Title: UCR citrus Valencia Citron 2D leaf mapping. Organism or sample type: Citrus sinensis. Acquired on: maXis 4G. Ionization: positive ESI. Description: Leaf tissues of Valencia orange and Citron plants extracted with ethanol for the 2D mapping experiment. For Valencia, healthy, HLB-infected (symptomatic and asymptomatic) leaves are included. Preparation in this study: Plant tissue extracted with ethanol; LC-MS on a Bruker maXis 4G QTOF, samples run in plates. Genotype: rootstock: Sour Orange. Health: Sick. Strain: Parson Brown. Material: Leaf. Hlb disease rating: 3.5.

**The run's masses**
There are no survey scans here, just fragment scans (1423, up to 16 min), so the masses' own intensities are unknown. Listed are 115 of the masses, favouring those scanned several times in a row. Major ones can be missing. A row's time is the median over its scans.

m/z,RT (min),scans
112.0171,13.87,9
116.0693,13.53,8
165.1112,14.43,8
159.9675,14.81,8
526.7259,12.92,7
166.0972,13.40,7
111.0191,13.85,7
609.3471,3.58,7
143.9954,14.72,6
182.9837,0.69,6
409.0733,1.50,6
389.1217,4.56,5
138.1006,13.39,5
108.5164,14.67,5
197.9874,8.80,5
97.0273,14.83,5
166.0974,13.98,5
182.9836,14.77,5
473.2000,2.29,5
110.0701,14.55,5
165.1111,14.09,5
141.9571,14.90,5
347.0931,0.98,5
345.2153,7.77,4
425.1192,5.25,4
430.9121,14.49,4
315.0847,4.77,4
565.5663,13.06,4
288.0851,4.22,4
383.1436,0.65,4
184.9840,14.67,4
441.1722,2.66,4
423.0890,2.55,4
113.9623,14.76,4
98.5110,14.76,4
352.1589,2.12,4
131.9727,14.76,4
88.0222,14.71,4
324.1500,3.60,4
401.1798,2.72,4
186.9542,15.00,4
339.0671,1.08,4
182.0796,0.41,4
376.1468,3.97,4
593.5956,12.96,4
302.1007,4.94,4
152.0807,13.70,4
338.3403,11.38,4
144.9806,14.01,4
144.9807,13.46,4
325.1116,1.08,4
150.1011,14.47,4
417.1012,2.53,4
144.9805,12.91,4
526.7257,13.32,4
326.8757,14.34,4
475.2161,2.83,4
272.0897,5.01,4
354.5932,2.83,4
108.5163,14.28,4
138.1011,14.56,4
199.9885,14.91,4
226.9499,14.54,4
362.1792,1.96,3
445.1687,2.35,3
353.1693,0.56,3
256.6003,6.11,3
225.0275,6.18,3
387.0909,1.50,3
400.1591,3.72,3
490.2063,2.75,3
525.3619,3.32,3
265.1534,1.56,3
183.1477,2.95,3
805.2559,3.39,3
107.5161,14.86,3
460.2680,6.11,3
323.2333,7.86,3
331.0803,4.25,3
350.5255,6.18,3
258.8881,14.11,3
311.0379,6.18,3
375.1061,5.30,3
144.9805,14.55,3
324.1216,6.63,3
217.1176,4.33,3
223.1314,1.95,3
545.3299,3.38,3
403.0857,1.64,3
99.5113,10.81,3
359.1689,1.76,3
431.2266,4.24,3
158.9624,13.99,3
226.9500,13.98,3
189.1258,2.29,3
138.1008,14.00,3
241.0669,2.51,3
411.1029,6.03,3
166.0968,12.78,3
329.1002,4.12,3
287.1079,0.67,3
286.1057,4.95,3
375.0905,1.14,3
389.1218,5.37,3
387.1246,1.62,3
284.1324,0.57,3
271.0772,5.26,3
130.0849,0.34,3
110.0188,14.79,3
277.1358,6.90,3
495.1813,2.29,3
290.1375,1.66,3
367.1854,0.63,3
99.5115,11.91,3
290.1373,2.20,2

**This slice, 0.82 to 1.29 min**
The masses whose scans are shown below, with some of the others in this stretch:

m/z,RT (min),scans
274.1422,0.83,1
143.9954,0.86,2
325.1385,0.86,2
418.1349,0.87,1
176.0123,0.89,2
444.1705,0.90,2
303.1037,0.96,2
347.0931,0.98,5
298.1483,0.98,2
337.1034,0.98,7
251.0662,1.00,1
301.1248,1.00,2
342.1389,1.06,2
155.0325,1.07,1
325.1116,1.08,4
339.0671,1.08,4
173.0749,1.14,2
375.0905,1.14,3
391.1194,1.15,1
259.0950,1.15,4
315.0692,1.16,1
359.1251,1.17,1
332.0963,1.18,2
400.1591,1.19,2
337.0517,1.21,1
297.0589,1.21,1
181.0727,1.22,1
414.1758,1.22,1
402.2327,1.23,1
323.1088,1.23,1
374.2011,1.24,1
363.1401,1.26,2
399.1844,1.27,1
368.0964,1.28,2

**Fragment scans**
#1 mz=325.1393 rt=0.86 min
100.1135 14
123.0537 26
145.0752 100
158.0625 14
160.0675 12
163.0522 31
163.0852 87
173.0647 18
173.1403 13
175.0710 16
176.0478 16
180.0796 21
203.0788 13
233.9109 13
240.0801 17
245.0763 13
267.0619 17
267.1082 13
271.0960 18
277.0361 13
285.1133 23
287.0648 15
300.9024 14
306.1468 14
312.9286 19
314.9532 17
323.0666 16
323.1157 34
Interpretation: Losses from the precursor: C6H10O5 to 163.0852, C6H12O6 to 145.0752. By mass alone: 100.1135 C6H14N+.

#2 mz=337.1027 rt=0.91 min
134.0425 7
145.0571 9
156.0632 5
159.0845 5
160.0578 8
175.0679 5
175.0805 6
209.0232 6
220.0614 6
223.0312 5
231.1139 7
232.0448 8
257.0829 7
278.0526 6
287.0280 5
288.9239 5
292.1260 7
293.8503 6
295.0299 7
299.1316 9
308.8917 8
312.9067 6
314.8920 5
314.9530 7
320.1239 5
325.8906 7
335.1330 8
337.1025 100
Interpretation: Ion formula probably C18H18NaO5+. This ion alone may not settle the call.

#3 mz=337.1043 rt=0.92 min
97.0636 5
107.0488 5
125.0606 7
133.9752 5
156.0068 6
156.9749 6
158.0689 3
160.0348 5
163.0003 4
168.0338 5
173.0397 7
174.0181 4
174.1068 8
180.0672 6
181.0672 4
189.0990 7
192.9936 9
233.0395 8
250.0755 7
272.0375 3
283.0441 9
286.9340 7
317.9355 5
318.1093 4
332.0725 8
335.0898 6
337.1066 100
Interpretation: Ion formula probably C18H18NaO5+. This ion alone may not settle the call.

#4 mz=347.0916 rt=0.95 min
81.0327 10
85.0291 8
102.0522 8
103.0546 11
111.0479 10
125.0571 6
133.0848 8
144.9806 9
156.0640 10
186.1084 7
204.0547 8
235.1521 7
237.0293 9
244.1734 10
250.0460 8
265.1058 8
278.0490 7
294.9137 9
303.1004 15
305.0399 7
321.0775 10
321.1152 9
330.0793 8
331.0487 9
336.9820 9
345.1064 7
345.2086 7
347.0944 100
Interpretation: Losses from the precursor: CO2 to 303.1004. By mass alone: 103.0546 C8H7+, 85.0291 C4H5O2+.

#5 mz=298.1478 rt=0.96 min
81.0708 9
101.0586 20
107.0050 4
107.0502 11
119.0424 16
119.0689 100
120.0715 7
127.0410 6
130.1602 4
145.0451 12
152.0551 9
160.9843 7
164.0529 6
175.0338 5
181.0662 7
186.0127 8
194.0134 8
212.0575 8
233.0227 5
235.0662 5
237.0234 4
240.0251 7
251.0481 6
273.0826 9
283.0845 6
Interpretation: By mass alone: 119.0689 C5H11O3+, 81.0708 C6H9+.

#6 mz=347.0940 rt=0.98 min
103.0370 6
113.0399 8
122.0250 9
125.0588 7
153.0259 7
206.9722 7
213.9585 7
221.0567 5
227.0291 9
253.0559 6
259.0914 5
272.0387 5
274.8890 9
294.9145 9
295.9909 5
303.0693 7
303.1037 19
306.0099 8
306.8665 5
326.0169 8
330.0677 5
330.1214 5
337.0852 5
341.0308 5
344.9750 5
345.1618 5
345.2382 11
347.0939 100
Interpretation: Losses from the precursor: CO2 to 303.1037. Ion formula probably C12H20NaO10+. This ion alone may not settle the call.

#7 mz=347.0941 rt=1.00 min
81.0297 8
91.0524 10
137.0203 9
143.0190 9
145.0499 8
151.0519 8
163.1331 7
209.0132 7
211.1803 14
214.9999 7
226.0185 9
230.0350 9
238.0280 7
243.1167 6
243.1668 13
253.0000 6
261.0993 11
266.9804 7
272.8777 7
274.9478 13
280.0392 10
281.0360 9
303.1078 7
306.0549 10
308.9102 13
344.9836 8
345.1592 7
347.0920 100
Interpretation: Ion formula probably C12H20NaO10+. This ion alone may not settle the call.

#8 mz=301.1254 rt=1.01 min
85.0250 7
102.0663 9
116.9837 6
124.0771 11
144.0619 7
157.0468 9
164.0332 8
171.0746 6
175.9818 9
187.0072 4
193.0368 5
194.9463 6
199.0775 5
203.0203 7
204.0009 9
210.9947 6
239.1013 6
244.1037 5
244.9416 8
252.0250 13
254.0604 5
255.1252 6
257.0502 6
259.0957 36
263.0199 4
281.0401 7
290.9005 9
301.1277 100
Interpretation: Ion formula probably C14H21O7+. A better scan would help confirm this.

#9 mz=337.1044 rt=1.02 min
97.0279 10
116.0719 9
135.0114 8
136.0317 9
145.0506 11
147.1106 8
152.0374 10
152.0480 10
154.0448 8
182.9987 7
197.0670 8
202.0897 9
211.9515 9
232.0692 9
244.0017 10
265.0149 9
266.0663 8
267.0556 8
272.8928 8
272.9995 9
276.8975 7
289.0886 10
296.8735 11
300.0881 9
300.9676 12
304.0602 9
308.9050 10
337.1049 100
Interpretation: Ion formula probably C18H18NaO5+. This ion alone may not settle the call.

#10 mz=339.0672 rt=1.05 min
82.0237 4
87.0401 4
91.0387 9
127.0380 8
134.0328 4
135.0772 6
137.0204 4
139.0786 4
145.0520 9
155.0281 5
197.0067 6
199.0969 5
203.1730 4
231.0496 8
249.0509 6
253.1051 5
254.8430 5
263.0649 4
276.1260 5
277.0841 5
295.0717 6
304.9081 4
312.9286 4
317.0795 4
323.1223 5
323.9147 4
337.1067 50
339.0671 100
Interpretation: Ion formula probably C13H16NaO9+. This ion alone may not settle the call.

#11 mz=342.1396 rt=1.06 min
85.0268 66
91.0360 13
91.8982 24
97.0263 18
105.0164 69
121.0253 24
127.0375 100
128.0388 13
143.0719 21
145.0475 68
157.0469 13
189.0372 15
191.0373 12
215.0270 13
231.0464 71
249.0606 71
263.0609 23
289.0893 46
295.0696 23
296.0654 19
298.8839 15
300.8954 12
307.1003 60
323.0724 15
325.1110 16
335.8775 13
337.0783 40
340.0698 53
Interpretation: Losses from the precursor: NH3 to 325.1110, H2O + NH3 to 307.1003. Ion formula probably C12H24NO10+. A better scan would help confirm this. Much of the strong signal is not assigned to this ion.

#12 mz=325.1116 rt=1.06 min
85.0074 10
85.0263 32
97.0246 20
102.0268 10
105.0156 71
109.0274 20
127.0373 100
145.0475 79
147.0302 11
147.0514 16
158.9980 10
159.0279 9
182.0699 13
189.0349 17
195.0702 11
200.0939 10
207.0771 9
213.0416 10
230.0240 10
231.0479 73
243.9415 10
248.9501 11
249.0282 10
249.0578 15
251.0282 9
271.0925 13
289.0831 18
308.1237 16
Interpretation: Losses from the precursor: C6H12O6 to 145.0475. The ion is C12H21O10+. Much of the strong signal is not assigned to this ion.

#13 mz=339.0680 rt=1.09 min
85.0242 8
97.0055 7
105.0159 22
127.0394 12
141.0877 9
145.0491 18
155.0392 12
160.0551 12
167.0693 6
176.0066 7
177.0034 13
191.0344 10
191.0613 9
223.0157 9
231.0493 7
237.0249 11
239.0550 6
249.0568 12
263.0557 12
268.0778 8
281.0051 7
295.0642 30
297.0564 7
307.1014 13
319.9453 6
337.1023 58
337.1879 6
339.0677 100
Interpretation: Losses from the precursor: C2H2O to 297.0564. Ion formula probably C13H16NaO9+. This ion alone may not settle the call.

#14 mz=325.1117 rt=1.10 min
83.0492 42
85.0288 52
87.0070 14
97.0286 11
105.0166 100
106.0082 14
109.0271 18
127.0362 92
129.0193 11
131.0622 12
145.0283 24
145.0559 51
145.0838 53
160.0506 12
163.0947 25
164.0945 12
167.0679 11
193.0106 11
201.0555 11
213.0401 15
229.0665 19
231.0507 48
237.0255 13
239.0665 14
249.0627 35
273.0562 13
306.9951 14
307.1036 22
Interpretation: Fragment formulas: 231.0507 C9H11O7+, 85.0288 C4H5O2+. Ion formula probably C12H21O10+. Much of the strong signal is not assigned to this ion.

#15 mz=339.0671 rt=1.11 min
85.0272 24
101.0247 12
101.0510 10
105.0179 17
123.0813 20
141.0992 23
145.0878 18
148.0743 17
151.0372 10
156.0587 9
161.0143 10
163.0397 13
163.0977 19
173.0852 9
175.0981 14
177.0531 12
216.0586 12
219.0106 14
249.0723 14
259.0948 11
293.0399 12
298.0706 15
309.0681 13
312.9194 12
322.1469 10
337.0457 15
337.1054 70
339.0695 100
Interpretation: Ion formula probably C13H16NaO9+. This ion alone may not settle the call.

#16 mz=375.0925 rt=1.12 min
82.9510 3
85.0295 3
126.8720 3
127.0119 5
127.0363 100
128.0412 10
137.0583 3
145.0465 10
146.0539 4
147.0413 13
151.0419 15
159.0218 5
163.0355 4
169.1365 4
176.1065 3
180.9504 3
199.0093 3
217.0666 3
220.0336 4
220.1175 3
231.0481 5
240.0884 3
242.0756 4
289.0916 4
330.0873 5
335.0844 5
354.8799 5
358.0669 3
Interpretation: Ion formula probably C15H19O11+. A better scan would help confirm this. Much of the strong signal is not assigned to this ion.

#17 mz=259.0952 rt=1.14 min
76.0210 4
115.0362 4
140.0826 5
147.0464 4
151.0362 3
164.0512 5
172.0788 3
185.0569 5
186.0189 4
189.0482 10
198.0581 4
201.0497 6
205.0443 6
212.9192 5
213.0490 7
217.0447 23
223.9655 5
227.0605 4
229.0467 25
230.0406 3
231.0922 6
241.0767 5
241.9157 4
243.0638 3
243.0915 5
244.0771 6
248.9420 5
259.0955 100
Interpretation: The ion is C15H15O4+. A better scan would help confirm this.

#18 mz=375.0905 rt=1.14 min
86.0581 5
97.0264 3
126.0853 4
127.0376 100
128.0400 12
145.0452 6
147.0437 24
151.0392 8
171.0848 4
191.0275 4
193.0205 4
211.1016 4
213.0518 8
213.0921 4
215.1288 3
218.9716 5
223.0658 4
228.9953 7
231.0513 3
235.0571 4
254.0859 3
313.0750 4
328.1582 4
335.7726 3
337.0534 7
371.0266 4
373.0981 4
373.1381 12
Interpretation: Likely formula C15H18O11 ([M+H]+, ion C15H19O11+). A better scan would help confirm this.

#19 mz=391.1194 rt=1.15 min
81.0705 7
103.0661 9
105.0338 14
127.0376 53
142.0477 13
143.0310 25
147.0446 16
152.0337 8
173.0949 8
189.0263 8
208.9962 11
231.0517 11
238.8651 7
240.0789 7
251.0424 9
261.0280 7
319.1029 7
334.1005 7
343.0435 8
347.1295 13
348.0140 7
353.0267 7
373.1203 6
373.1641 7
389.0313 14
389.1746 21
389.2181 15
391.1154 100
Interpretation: Losses from the precursor: CO2 to 347.1295. By mass alone: 81.0705 C6H9+.

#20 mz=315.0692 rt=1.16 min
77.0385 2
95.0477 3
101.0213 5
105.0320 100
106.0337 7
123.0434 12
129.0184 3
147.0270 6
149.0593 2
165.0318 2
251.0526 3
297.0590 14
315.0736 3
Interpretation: Losses from the precursor: H2O to 297.0590. Fragments: 297.0590 C13H13O8+, 123.0434 C7H7O2+, 105.0320 C7H5O+. Tentatively 2-benzoyloxy-3,4,5-trihydroxyhexanedioic acid, O=C(OC(C(=O)O)C(O)C(O)C(O)C(=O)O)c1ccccc1 (C13H14O9, [M+H]+).
Chance of each structure for C13H14O9 [M+H]+: 2-benzoyloxy-3,4,5-trihydroxyhexanedioic acid, O=C(OC(C(=O)O)C(O)C(O)C(O)C(=O)O)c1ccccc1 (0.65); other (0.35)

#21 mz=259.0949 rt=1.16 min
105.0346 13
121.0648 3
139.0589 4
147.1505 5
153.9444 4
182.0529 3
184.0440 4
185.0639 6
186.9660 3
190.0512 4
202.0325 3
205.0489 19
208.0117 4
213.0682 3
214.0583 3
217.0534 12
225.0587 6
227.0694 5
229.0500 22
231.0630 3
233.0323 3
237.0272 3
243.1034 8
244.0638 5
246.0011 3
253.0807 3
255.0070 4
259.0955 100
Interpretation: Losses from the precursor: C2H4 to 231.0630, CH4O to 227.0694. The ion is C15H15O4+. A better scan would help confirm this.

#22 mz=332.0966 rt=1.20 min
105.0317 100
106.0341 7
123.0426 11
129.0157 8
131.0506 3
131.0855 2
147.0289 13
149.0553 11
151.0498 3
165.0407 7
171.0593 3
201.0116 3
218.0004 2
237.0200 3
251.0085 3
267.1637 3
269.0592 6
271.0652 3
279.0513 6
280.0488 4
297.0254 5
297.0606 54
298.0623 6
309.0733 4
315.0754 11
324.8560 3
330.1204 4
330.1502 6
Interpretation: Elutes with scan 20, and together they fit one molecule, C13H14O9, as [M+H]+ there and [M+NH4]+ here. That would make the ion C13H18NO9+.

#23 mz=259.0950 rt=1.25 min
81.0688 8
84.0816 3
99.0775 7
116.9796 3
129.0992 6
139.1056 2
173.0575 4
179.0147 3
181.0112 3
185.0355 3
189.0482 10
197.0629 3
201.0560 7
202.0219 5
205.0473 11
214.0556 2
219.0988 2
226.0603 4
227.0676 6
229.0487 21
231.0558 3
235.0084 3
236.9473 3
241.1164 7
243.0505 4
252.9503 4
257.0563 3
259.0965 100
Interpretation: Losses from the precursor: CH4O to 227.0676. By mass alone: 84.0816 C5H10N+.

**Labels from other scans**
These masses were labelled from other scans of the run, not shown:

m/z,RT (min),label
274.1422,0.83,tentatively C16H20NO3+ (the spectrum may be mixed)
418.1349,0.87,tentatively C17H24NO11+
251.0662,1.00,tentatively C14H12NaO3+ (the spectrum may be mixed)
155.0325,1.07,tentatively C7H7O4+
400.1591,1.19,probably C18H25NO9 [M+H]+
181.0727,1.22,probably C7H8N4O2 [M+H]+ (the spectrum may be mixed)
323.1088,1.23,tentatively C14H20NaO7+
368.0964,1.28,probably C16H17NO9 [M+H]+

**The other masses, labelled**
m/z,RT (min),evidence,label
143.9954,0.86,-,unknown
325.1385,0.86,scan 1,unknown
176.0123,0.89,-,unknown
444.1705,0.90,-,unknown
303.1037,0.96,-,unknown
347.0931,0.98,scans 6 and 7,tentatively C12H20NaO10+
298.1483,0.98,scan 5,unknown
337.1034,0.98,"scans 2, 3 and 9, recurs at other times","tentatively C18H18NaO5+ (perhaps background, or a peak's tail)"
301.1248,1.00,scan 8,tentatively C14H21O7+
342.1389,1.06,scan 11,tentatively C12H24NO10+ (the spectrum may be mixed)
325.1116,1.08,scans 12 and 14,probably C12H21O10+ (the spectrum may be mixed)
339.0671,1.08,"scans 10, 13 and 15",tentatively C13H16NaO9+
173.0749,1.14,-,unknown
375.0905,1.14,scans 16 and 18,probably C15H18O11 [M+H]+
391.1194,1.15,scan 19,unknown
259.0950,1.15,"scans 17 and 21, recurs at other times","probably C15H15O4+ (perhaps background, or a peak's tail)"
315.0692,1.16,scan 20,"tentatively 2-benzoyloxy-3,4,5-trihydroxyhexanedioic acid, C13H14O9 [M+H]+"
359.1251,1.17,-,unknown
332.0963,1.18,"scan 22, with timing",probably [M+NH4]+ of the molecule that gives 315.0692 (C13H14O9)
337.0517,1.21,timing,probably [M+Na]+ of the molecule that gives 315.0692 (C13H14O9)
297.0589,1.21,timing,probably [M+H-H2O]+ of the molecule that gives 315.0692 (C13H14O9)
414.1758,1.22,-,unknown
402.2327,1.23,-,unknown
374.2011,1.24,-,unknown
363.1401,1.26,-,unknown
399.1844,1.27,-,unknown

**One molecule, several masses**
- At 1.16 min, 4 masses probably come from one molecule, tentatively 2-benzoyloxy-3,4,5-trihydroxyhexanedioic acid (C13H14O9): 315.0692 [M+H]+, 337.0517 [M+Na]+, 332.0963 [M+NH4]+ and 297.0589 [M+H-H2O]+.